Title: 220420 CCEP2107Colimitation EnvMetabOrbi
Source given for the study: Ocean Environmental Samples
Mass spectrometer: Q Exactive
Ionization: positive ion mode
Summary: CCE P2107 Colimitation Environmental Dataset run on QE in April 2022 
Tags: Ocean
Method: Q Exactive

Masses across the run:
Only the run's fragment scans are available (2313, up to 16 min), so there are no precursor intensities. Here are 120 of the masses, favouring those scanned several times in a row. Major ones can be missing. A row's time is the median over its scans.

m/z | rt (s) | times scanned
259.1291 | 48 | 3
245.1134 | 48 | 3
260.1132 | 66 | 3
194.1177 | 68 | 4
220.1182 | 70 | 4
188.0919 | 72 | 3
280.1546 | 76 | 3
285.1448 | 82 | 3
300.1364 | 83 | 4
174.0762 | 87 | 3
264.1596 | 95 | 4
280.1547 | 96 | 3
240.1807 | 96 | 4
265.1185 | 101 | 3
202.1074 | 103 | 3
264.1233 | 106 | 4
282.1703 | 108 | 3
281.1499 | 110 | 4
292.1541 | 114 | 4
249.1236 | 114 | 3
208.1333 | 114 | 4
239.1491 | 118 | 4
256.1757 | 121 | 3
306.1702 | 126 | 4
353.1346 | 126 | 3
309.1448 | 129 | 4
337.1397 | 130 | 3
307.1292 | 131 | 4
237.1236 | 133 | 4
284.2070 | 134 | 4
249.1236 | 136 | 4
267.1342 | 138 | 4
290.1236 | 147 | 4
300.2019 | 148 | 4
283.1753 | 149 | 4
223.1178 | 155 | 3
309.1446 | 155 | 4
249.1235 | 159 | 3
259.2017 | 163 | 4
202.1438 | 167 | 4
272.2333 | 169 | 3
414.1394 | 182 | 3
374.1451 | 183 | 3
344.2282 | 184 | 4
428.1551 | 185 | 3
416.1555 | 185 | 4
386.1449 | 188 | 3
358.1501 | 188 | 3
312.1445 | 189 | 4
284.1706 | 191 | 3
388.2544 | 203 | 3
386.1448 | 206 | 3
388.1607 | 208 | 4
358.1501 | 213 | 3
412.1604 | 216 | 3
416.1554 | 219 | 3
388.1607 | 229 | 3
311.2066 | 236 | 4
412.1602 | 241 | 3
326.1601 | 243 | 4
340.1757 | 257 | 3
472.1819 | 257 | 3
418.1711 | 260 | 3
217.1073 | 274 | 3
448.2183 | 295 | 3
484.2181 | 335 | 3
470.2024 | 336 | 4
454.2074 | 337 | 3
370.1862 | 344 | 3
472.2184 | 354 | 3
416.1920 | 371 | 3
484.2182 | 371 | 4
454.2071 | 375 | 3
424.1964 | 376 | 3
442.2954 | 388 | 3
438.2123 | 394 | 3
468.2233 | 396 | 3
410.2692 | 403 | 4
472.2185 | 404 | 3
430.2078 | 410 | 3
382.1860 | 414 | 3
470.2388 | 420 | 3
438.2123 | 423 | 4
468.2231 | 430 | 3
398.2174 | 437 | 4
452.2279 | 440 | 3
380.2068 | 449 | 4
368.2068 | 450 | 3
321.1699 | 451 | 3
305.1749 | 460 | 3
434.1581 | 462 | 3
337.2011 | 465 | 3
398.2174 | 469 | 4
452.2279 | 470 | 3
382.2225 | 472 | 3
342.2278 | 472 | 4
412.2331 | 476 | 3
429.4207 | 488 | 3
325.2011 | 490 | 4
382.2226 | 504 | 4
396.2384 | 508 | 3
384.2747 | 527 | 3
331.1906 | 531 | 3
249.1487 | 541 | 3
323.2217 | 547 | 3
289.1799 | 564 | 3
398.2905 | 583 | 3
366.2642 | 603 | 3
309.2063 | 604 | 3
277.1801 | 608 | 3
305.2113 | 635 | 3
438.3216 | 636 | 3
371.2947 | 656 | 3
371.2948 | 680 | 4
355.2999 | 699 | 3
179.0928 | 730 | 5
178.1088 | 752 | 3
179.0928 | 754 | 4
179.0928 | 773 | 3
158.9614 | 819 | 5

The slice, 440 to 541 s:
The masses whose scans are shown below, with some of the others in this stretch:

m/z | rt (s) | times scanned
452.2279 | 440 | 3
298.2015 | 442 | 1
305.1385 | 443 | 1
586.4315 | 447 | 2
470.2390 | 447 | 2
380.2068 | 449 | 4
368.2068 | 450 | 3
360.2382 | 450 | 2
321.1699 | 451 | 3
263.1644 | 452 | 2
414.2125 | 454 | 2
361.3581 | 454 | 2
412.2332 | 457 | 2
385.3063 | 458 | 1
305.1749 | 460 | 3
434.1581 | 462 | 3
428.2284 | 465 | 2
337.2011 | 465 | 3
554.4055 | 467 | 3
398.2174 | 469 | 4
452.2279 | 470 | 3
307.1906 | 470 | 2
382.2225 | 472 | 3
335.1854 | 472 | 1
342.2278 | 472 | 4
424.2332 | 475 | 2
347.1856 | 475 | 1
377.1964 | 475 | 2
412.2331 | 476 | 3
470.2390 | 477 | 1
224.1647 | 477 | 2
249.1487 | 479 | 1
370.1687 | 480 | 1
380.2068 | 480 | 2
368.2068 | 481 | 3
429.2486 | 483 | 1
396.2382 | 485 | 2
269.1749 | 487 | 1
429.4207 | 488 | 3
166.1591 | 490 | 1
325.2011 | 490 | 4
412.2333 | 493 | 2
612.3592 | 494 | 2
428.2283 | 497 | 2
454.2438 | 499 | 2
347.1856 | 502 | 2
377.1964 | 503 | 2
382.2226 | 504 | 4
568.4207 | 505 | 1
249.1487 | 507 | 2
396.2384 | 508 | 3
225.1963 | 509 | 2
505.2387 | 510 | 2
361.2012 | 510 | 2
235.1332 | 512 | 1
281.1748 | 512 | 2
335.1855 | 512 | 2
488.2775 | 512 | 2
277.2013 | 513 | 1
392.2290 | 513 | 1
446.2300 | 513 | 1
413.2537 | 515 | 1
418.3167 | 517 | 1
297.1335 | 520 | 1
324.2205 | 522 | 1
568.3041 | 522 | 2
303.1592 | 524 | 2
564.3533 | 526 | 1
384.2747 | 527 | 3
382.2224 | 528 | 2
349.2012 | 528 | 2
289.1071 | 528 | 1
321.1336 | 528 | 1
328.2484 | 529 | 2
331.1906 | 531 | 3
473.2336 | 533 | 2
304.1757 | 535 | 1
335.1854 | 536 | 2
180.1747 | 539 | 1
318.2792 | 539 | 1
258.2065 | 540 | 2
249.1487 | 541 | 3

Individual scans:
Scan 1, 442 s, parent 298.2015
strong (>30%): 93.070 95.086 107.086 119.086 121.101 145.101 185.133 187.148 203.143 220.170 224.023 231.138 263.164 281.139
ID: Composition C16H28NO4+; not identified further.
Annotated peaks: 263.164: C16H23O3+ (loss of H2O + NH3) | 231.138: C15H19O2+ | 220.170: C14H22NO+ (loss of C2H6O3) | 203.143: C14H19O+ | 187.148: C14H19+ | 185.133: C14H17+ | 145.101: C11H13+ | 121.101: C9H13+ (loss of C7H15NO4) | 119.086: C9H11+ (loss of C7H17NO4) | 107.086: C8H11+ (loss of C8H17NO4) | 95.086: C7H11+ | 93.070: C7H9+

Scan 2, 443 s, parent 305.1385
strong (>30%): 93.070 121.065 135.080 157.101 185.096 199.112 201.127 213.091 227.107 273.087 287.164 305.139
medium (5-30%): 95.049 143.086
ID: Composition C17H21O5+; not identified further.
Annotated peaks: 305.139: C17H21O5+ (precursor) | 227.107: C15H15O2+ (loss of C2H6O3) | 213.091: C14H13O2+ (loss of C3H8O3) | 201.127: C14H17O+ (loss of C3H4O4) | 199.112: C14H15O+ (loss of C3H6O4) | 185.096: C13H13O+ (loss of C4H8O4) | 157.101: C12H13+ (loss of C5H8O5) | 143.086: C11H11+ (loss of C6H10O5) | 135.080: C9H11O+ (loss of C8H10O4) | 121.065: C8H9O+ (loss of C9H12O4) | 95.049: C6H7O+ | 93.070: C7H9+

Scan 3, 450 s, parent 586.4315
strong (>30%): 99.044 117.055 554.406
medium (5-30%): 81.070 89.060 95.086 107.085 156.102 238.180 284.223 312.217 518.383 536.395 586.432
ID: C32H60NO8+; most likely C32H59NO8 as [M+H]+. No structure assigned.
Annotated peaks: 586.432: C32H60NO8+ (precursor) | 554.406: C31H56NO7+ (loss of CH4O) | 536.395: C31H54NO6+ | 312.217: C17H30NO4+ | 284.223: C16H30NO3+ | 238.180: C14H24NO2+ | 156.102: C8H14NO2+ | 117.055: C5H9O3+ | 107.085: C8H11+ | 99.044: C5H7O2+ | 95.086: C7H11+ | 81.070: C6H9+

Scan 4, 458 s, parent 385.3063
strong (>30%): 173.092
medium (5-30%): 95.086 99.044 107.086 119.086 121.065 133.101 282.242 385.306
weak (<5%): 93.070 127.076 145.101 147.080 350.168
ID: Tentative formulas, best first: C21H41N2O4+, score 0.75. Top candidate: [M+H]+ of C21H40N2O4. Under C21H41N2O4+: fragment formulas: 173.092 C7H13N2O3+, 147.080 C10H11O+, 145.101 C11H13+, 133.101 C10H13+, 127.076 C7H11O2+, 121.065 C8H9O+, 119.086 C9H11+, 107.086 C8H11+, 99.044 C5H7O2+, 95.086 C7H11+, 93.070 C7H9+. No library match.

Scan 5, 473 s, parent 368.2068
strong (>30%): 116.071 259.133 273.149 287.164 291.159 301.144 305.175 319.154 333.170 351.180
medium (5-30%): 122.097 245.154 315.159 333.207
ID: Composition C19H30NO6+; not identified further.
Annotated peaks: 351.180: C19H27O6+ (loss of NH3) | 333.170: C19H25O5+ (loss of H2O + NH3) | 319.154: C18H23O5+ | 315.159: C19H23O4+ (loss of 2 H2O + NH3) | 305.175: C18H25O4+ (loss of CH5NO2) | 301.144: C18H21O4+ | 291.159: C17H23O4+ (loss of C2H7NO2) | 287.164: C18H23O3+ | 273.149: C17H21O3+ | 259.133: C16H19O3+ | 245.154: C16H21O2+ (loss of C3H9NO4)

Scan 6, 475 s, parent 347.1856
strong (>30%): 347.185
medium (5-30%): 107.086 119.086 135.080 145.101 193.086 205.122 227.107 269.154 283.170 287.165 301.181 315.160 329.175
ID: Composition C20H27O5+; not identified further.
Annotated peaks: 347.185: C20H27O5+ (precursor) | 329.175: C20H25O4+ (loss of H2O) | 315.160: C19H23O4+ (loss of CH4O) | 301.181: C19H25O3+ (loss of CH2O2) | 287.165: C18H23O3+ (loss of C2H4O2) | 283.170: C19H23O2+ (loss of CH2O2 + H2O) | 269.154: C18H21O2+ (loss of C2H6O3) | 227.107: C15H15O2+ (loss of C5H12O3) | 205.122: C13H17O2+ (loss of C7H10O3) | 193.086: C11H13O3+ (loss of C9H14O2) | 145.101: C11H13+ | 135.080: C9H11O+ | 119.086: C9H11+ | 107.086: C8H11+

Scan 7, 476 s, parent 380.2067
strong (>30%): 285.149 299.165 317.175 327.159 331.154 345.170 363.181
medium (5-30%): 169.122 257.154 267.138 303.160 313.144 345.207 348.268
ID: C20H30NO6+; most likely C20H26O6 as [M+NH4]+. No structure assigned.
Annotated peaks: 363.181: C20H27O6+ (loss of NH3) | 345.170: C20H25O5+ (loss of H2O + NH3) | 331.154: C19H23O5+ | 327.159: C20H23O4+ (loss of 2 H2O + NH3) | 317.175: C19H25O4+ (loss of CH5NO2) | 313.144: C19H21O4+ | 303.160: C18H23O4+ (loss of C2H7NO2) | 299.165: C19H23O3+ | 285.149: C18H21O3+ | 267.138: C18H19O2+ | 257.154: C17H21O2+ (loss of C3H9NO4) | 169.122: C10H17O2+

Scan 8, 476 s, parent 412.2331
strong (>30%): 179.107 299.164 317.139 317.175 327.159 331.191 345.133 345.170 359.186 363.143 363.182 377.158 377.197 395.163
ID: C21H34NO7+; most likely C21H30O7 as [M+NH4]+. No structure assigned.
Annotated peaks: 377.197: C21H29O6+ (loss of H2O + NH3) | 363.182: C20H27O6+ | 359.186: C21H27O5+ (loss of 2 H2O + NH3) | 345.170: C20H25O5+ | 331.191: C20H27O4+ | 327.159: C20H23O4+ | 317.175: C19H25O4+ | 317.139: C18H21O5+ | 299.164: C19H23O3+ | 179.107: C11H15O2+

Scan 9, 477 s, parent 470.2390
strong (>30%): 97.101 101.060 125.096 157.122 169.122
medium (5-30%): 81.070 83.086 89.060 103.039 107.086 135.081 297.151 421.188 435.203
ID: C23H36NO9+; most likely C23H32O9 as [M+NH4]+. No structure assigned.
Annotated peaks: 435.203: C23H31O8+ (loss of H2O + NH3) | 169.122: C10H17O2+ | 157.122: C9H17O2+ | 135.081: C9H11O+ | 125.096: C8H13O+ | 107.086: C8H11+ | 103.039: C4H7O3+ | 101.060: C5H9O2+ | 97.101: C7H13+ | 89.060: C4H9O2+ | 83.086: C6H11+ | 81.070: C6H9+

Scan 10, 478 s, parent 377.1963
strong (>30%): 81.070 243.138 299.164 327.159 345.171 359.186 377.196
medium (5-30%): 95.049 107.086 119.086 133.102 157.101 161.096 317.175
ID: Appears at about the same time as scan 8, and together they fit one molecule, C21H30O7, as [M+NH4]+ there and [M+H-H2O]+ here. So this ion is probably C21H29O6+.
Annotated peaks: 377.196: C21H29O6+ (precursor) | 359.186: C21H27O5+ (loss of H2O) | 345.171: C20H25O5+ (loss of CH4O) | 327.159: C20H23O4+ | 317.175: C19H25O4+ (loss of C2H4O2) | 299.164: C19H23O3+ (loss of C2H6O3) | 243.138: C16H19O2+ (loss of C5H10O4) | 161.096: C11H13O+ | 157.101: C12H13+ | 133.102: C10H13+ | 119.086: C9H11+ | 107.086: C8H11+ | 95.049: C6H7O+ | 81.070: C6H9+

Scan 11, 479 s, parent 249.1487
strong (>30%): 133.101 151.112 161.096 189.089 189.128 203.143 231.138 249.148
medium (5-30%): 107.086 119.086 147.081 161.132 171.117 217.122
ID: Composition C15H21O3+; not identified further.
Annotated peaks: 249.148: C15H21O3+ (precursor) | 231.138: C15H19O2+ (loss of H2O) | 217.122: C14H17O2+ (loss of CH4O) | 203.143: C14H19O+ (loss of CH2O2) | 189.128: C13H17O+ (loss of C2H4O2) | 171.117: C13H15+ (loss of C2H6O3) | 161.132: C12H17+ (loss of C3H4O3) | 161.096: C11H13O+ (loss of C4H8O2) | 151.112: C10H15O+ (loss of C5H6O2) | 147.081: C10H11O+ (loss of C5H10O2) | 133.101: C10H13+ (loss of C5H8O3) | 119.086: C9H11+ (loss of C6H10O3) | 107.086: C8H11+ (loss of C7H10O3)

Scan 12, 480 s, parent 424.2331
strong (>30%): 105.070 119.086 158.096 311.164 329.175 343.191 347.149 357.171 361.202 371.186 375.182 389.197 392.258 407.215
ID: Composition C22H34NO7+; not identified further.
Annotated peaks: 389.197: C22H29O6+ (loss of H2O + NH3) | 371.186: C22H27O5+ (loss of 2 H2O + NH3) | 361.202: C21H29O5+ (loss of CH5NO2) | 357.171: C21H25O5+ | 347.149: C19H23O6+ | 343.191: C21H27O4+ | 329.175: C20H25O4+ | 311.164: C20H23O3+ | 158.096: C11H12N+ | 119.086: C9H11+ | 105.070: C8H9+

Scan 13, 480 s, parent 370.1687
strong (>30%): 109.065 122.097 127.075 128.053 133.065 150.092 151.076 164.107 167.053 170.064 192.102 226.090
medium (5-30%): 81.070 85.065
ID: C18H28NO5S+; most likely C18H27NO5S as [M+H]+. No structure assigned.
Annotated peaks: 226.090: C11H16NO2S+ (loss of C7H12O3) | 192.102: C11H14NO2+ (loss of C7H14O3S) | 170.064: C8H12NOS+ | 167.053: C9H11OS+ | 164.107: C10H14NO+ | 151.076: C9H11O2+ | 150.092: C9H12NO+ | 133.065: C9H9O+ | 128.053: C6H10NS+ | 127.075: C7H11O2+ | 122.097: C8H12N+ | 109.065: C7H9O+ | 85.065: C5H9O+ | 81.070: C6H9+

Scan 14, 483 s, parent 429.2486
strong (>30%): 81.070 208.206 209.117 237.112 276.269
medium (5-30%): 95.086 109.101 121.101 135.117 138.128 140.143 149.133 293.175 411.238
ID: Tentative composition C22H37O8+.
Annotated peaks: 411.238: C22H35O7+ (loss of H2O) | 293.175: C17H25O4+ (loss of C5H12O4) | 237.112: C13H17O4+ (loss of C9H20O4) | 209.117: C12H17O3+ | 149.133: C11H17+ | 135.117: C10H15+ | 121.101: C9H13+ | 109.101: C8H13+ | 95.086: C7H11+ | 81.070: C6H9+

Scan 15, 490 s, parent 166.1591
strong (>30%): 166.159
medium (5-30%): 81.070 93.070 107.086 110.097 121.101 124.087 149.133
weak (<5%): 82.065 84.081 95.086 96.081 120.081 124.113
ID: Composition C11H20N+; not identified further. Possibly formed in the source.
Annotated peaks: 166.159: C11H20N+ (precursor) | 149.133: C11H17+ (loss of NH3) | 124.113: C8H14N+ (loss of C3H6) | 121.101: C9H13+ (loss of C2H7N) | 110.097: C7H12N+ (loss of C4H8) | 107.086: C8H11+ (loss of C3H9N) | 96.081: C6H10N+ (loss of C5H10) | 95.086: C7H11+ (loss of C4H9N) | 93.070: C7H9+ (loss of C4H11N) | 84.081: C5H10N+ (loss of C6H10) | 82.065: C5H8N+ (loss of C6H12) | 81.070: C6H9+ (loss of C5H11N)

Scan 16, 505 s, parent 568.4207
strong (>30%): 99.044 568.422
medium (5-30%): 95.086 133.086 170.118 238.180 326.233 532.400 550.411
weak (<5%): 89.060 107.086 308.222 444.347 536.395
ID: Composition C32H58NO7+; not identified further.
Annotated peaks: 568.422: C32H58NO7+ (precursor) | 550.411: C32H56NO6+ (loss of H2O) | 536.395: C31H54NO6+ (loss of CH4O) | 532.400: C32H54NO5+ (loss of 2 H2O) | 326.233: C18H32NO4+ | 308.222: C18H30NO3+ | 238.180: C14H24NO2+ | 170.118: C9H16NO2+ | 107.086: C8H11+ | 99.044: C5H7O2+ | 95.086: C7H11+

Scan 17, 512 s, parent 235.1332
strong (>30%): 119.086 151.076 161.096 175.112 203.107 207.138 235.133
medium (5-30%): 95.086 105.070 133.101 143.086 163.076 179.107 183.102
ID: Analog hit: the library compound | COC(=O)C1=CC(O)C23OC1CC2(C)CCC(C(C)C)O3 | [M+H-2H2O]+ | delta -26.0157 | -C2H2. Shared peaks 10, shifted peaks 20. Ion formula C14H19O3+. The link is tentative.
Annotated peaks: 235.133: C14H19O3+ (precursor) | 207.138: C13H19O2+ (loss of CO) | 203.107: C13H15O2+ (loss of CH4O) | 175.112: C12H15O+ (loss of C2H4O2) | 163.076: C10H11O2+ (loss of C4H8O) | 161.096: C11H13O+ (loss of C3H6O2) | 151.076: C9H11O2+ (loss of C5H8O) | 143.086: C11H11+ (loss of C3H8O3) | 133.101: C10H13+ (loss of C4H6O3) | 119.086: C9H11+ (loss of C5H8O3) | 105.070: C8H9+ (loss of C6H10O3) | 95.086: C7H11+ (loss of C7H8O3)

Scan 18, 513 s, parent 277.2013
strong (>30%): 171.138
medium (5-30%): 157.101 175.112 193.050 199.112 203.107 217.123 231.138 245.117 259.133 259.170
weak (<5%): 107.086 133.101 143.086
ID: C14H29O5+; most likely C14H28O5 as [M+H]+. No structure assigned.
Candidates for C14H28O5 [M+H]+, with the chance of each: 2-[2-(2-hydroxyethoxy)ethoxy]ethyl octanoate, CCCCCCCC(=O)OCCOCCOCCO 0.18 | none of these 0.82
Annotated peaks: 175.112: C12H15O+ | 171.138: C10H19O2+ (loss of C4H10O3) | 143.086: C11H11+ | 133.101: C10H13+ | 107.086: C8H11+

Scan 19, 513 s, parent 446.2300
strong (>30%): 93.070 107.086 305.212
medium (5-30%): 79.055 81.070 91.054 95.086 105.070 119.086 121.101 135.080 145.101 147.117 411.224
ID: Fragments are those of a lysophosphatidylethanolamine. Mass fits LPE 16:4, C21H36NO7P, as [M+H]+.
Annotated peaks: 305.212: C19H29O3+ (loss of C2H8NO4P) | 147.117: C11H15+ | 145.101: C11H13+ | 135.080: C9H11O+ | 121.101: C9H13+ | 119.086: C9H11+ | 107.086: C8H11+ | 105.070: C8H9+ | 95.086: C7H11+ | 93.070: C7H9+ | 91.054: C7H7+ | 81.070: C6H9+ | 79.055: C6H7+

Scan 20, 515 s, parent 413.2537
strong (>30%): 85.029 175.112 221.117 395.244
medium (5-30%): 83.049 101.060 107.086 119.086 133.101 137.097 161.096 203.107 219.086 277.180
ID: Tentative composition C22H37O7+.
Annotated peaks: 395.244: C22H35O6+ (loss of H2O) | 277.180: C17H25O3+ (loss of C5H12O4) | 221.117: C13H17O3+ (loss of C9H20O4) | 219.086: C9H15O6+ (loss of C13H22O) | 203.107: C13H15O2+ | 175.112: C12H15O+ | 161.096: C11H13O+ | 137.097: C9H13O+ | 133.101: C10H13+ | 119.086: C9H11+ | 107.086: C8H11+ | 101.060: C5H9O2+ | 85.029: C4H5O2+ | 83.049: C5H7O+

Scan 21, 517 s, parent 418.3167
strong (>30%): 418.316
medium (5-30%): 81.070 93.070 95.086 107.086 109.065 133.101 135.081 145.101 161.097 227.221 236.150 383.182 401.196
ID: lyso-DGTS or lyso-DGTA betaine lipid; LDGTS 12:0; C22H43NO6; [M+H]+.
Annotated peaks: 418.316: C22H44NO6+ (precursor) | 236.150: C10H22NO5+ (loss of C12H22O) | 161.097: C11H13O+ | 145.101: C11H13+ | 135.081: C9H11O+ | 133.101: C10H13+ | 109.065: C7H9O+ | 107.086: C8H11+ | 95.086: C7H11+ | 93.070: C7H9+ | 81.070: C6H9+

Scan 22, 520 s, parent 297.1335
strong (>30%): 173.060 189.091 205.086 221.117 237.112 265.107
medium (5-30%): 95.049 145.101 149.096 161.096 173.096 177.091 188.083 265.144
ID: C15H21O6+; most likely C15H20O6 as [M+H]+. No structure assigned.
Annotated peaks: 265.107: C14H17O5+ (loss of CH4O) | 237.112: C13H17O4+ (loss of C2H4O2) | 221.117: C13H17O3+ (loss of C2H4O3) | 205.086: C12H13O3+ (loss of C3H8O3) | 189.091: C12H13O2+ (loss of C3H8O4) | 188.083: C12H12O2+• | 177.091: C11H13O2+ (loss of C4H8O4) | 173.096: C12H13O+ (loss of C3H8O5) | 161.096: C11H13O+ (loss of C4H8O5) | 149.096: C10H13O+ (loss of C5H8O5) | 145.101: C11H13+ (loss of C4H8O6) | 95.049: C6H7O+

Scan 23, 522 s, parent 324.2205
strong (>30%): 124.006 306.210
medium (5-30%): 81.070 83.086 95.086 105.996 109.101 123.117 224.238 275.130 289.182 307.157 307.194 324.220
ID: C15H34NO4S+; most likely C15H33NO4S as [M+H]+. No structure assigned. Likely class: Organic sulfonic acids and derivatives.
Candidates for C15H33NO4S [M+H]+, with the chance of each: CCCCCCCCCCCCC(O)C(N)CS(=O)(=O)O (in silico) 0.13 | CC(C)CCCCCCCCCC(O)C(N)CS(=O)(=O)O (in silico) 0.03 | none of these 0.84
Annotated peaks: 324.220: C15H34NO4S+ (precursor) | 307.194: C15H31O4S+ (loss of NH3) | 306.210: C15H32NO3S+ (loss of H2O) | 224.238: C15H30N+ | 124.006: C2H6NO3S+ | 123.117: C9H15+ | 109.101: C8H13+ | 105.996: C2H4NO2S+ | 95.086: C7H11+ | 83.086: C6H11+ | 81.070: C6H9+

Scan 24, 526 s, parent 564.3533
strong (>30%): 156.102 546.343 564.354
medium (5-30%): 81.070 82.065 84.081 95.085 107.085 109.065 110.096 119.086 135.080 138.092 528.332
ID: Composition C31H50NO8+; not identified further.
Annotated peaks: 564.354: C31H50NO8+ (precursor) | 546.343: C31H48NO7+ (loss of H2O) | 528.332: C31H46NO6+ (loss of 2 H2O) | 156.102: C8H14NO2+ | 138.092: C8H12NO+ | 135.080: C9H11O+ | 119.086: C9H11+ | 110.096: C7H12N+ | 109.065: C7H9O+ | 107.085: C8H11+ | 95.085: C7H11+ | 84.081: C5H10N+ | 82.065: C5H8N+ | 81.070: C6H9+

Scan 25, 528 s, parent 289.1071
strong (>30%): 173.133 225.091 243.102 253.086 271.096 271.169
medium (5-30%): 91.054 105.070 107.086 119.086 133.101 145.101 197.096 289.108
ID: Composition C16H17O5+; not identified further.
Annotated peaks: 289.108: C16H17O5+ (precursor) | 271.096: C16H15O4+ (loss of H2O) | 253.086: C16H13O3+ (loss of 2 H2O) | 243.102: C15H15O3+ (loss of CH2O2) | 225.091: C15H13O2+ (loss of CH2O2 + H2O) | 197.096: C14H13O+ (loss of C2H4O4) | 173.133: C13H17+ (loss of C3O5) | 145.101: C11H13+ (loss of C5H4O5) | 133.101: C10H13+ (loss of C6H4O5) | 119.086: C9H11+ (loss of C7H6O5) | 107.086: C8H11+ (loss of C8H6O5) | 105.070: C8H9+ (loss of C8H8O5) | 91.054: C7H7+ (loss of C9H10O5)

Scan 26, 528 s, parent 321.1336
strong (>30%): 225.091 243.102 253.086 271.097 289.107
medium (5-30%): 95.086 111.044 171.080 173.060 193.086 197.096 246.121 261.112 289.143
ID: C17H21O6+; most likely C17H20O6 as [M+H]+. No structure assigned.
Annotated peaks: 289.107: C16H17O5+ (loss of CH4O) | 271.097: C16H15O4+ | 261.112: C15H17O4+ (loss of C2H4O2) | 253.086: C16H13O3+ | 243.102: C15H15O3+ (loss of C2H6O3) | 225.091: C15H13O2+ | 197.096: C14H13O+ (loss of C3H8O5) | 193.086: C11H13O3+ (loss of C6H8O3) | 173.060: C11H9O2+ (loss of C6H12O4) | 171.080: C12H11O+ (loss of C5H10O5) | 111.044: C6H7O2+ | 95.086: C7H11+

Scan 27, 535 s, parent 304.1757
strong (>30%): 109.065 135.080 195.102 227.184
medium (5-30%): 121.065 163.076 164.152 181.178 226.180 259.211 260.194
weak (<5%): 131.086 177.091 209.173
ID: C14H26NO6+; most likely C14H22O6 as [M+NH4]+. No structure assigned.
Annotated peaks: 226.180: C13H24NO2+ (loss of CH2O4) | 195.102: C11H15O3+ | 177.091: C11H13O2+ | 163.076: C10H11O2+ | 135.080: C9H11O+ | 121.065: C8H9O+ | 109.065: C7H9O+ (loss of C7H17NO5)

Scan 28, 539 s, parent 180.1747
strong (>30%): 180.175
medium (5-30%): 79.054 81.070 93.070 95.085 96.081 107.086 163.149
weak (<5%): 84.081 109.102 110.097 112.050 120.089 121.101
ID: Composition C12H22N+; not identified further. Possibly formed in the source.
Annotated peaks: 180.175: C12H22N+ (precursor) | 163.149: C12H19+ (loss of NH3) | 121.101: C9H13+ (loss of C3H9N) | 110.097: C7H12N+ (loss of C5H10) | 109.102: C8H13+ (loss of C4H9N) | 107.086: C8H11+ (loss of C4H11N) | 96.081: C6H10N+ (loss of C6H12) | 95.085: C7H11+ (loss of C5H11N) | 93.070: C7H9+ (loss of C5H13N) | 84.081: C5H10N+ (loss of C7H12) | 81.070: C6H9+ (loss of C6H13N) | 79.054: C6H7+ (loss of C6H15N)

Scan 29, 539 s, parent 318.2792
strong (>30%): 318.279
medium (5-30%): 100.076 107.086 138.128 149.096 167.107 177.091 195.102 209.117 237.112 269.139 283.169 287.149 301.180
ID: Composition C21H36NO+; not identified further.

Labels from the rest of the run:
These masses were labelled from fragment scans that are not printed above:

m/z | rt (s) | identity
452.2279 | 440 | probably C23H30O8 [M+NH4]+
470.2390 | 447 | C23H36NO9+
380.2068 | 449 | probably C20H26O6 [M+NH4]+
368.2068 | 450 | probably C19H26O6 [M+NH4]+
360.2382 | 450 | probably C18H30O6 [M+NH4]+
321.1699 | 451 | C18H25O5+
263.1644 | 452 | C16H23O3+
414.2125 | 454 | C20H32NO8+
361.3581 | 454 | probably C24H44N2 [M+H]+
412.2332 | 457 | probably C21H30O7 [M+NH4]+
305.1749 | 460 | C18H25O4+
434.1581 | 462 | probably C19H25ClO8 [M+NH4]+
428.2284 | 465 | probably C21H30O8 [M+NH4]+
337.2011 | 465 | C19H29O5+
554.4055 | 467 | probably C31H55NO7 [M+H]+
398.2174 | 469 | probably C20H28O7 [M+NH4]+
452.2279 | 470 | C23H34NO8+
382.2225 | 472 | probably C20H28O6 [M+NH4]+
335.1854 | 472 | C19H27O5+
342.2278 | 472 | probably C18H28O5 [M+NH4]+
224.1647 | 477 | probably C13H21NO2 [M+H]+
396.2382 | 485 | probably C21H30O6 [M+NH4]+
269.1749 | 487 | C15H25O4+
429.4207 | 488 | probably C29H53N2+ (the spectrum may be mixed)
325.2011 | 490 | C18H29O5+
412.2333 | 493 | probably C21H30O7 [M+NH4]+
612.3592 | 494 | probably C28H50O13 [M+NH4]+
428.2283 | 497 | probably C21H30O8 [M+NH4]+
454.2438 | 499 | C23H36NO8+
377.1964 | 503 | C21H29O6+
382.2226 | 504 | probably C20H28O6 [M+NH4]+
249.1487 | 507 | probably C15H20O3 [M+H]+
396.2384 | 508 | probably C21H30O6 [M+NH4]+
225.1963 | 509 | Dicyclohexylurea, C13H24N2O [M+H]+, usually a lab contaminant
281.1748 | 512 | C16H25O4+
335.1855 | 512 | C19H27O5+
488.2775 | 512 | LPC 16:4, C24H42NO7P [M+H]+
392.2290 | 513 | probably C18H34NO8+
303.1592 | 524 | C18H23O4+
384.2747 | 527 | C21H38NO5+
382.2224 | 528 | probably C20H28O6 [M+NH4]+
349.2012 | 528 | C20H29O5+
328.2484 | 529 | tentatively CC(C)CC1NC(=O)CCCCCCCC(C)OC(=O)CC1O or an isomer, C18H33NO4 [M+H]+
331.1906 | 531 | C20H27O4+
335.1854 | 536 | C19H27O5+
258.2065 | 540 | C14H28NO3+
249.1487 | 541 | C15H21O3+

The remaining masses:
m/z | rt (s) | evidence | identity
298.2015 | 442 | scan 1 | C16H28NO4+
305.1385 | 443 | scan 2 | C17H21O5+
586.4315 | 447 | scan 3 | probably C32H59NO8 [M+H]+
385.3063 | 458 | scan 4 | not assigned
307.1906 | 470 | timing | probably [M+H-H2O]+ of the molecule that gives 342.2278 (C18H28O5)
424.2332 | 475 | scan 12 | C22H34NO7+
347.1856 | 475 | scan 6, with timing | probably [M+H-H2O]+ of the molecule that gives 382.2225 (C20H28O6)
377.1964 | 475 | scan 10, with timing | probably [M+H-H2O]+ of the molecule that gives 412.2331 (C21H30O7)
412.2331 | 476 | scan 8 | probably C21H30O7 [M+NH4]+
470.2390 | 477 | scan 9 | probably C23H32O9 [M+NH4]+
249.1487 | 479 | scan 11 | C15H21O3+
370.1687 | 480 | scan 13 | probably C18H27NO5S [M+H]+
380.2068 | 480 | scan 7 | probably C20H26O6 [M+NH4]+
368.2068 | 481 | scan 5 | C19H30NO6+
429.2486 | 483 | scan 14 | tentatively C22H37O8+
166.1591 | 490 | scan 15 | C11H20N+
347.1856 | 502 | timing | probably [M+H-H2O]+ of the molecule that gives 382.2226 (C20H28O6)
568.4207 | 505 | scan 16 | C32H58NO7+
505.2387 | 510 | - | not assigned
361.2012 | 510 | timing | probably [M+H-H2O]+ of the molecule that gives 396.2384 (C21H30O6)
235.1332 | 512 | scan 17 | C14H19O3+
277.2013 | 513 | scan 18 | probably C14H28O5 [M+H]+
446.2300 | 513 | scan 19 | LPE 16:4, C21H36NO7P [M+H]+
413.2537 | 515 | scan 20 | tentatively C22H37O7+
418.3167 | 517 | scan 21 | LDGTS 12:0, C22H43NO6 [M+H]+
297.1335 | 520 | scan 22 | probably C15H20O6 [M+H]+
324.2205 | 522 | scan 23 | probably C15H33NO4S [M+H]+
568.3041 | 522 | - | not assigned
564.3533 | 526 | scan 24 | C31H50NO8+
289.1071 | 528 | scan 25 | C16H17O5+
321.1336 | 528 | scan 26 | probably C17H20O6 [M+H]+
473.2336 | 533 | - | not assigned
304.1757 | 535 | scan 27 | probably C14H22O6 [M+NH4]+
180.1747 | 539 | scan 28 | C12H22N+
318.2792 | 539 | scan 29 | probably C21H36NO+

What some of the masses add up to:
- At 472 s, 2 masses probably come from one molecule, C20H28O6: 382.2225 [M+NH4]+ and 347.1856 [M+H-H2O]+.
- At 472 s, 2 masses probably come from one molecule, C18H28O5: 342.2278 [M+NH4]+ and 307.1906 [M+H-H2O]+.
- At 476 s, 2 masses probably come from one molecule, C21H30O7: 412.2331 [M+NH4]+ and 377.1964 [M+H-H2O]+.
- At 504 s, 2 masses probably come from one molecule, C20H28O6: 382.2226 [M+NH4]+ and 347.1856 [M+H-H2O]+.
- At 508 s, 2 masses probably come from one molecule, C21H30O6: 396.2384 [M+NH4]+ and 361.2012 [M+H-H2O]+.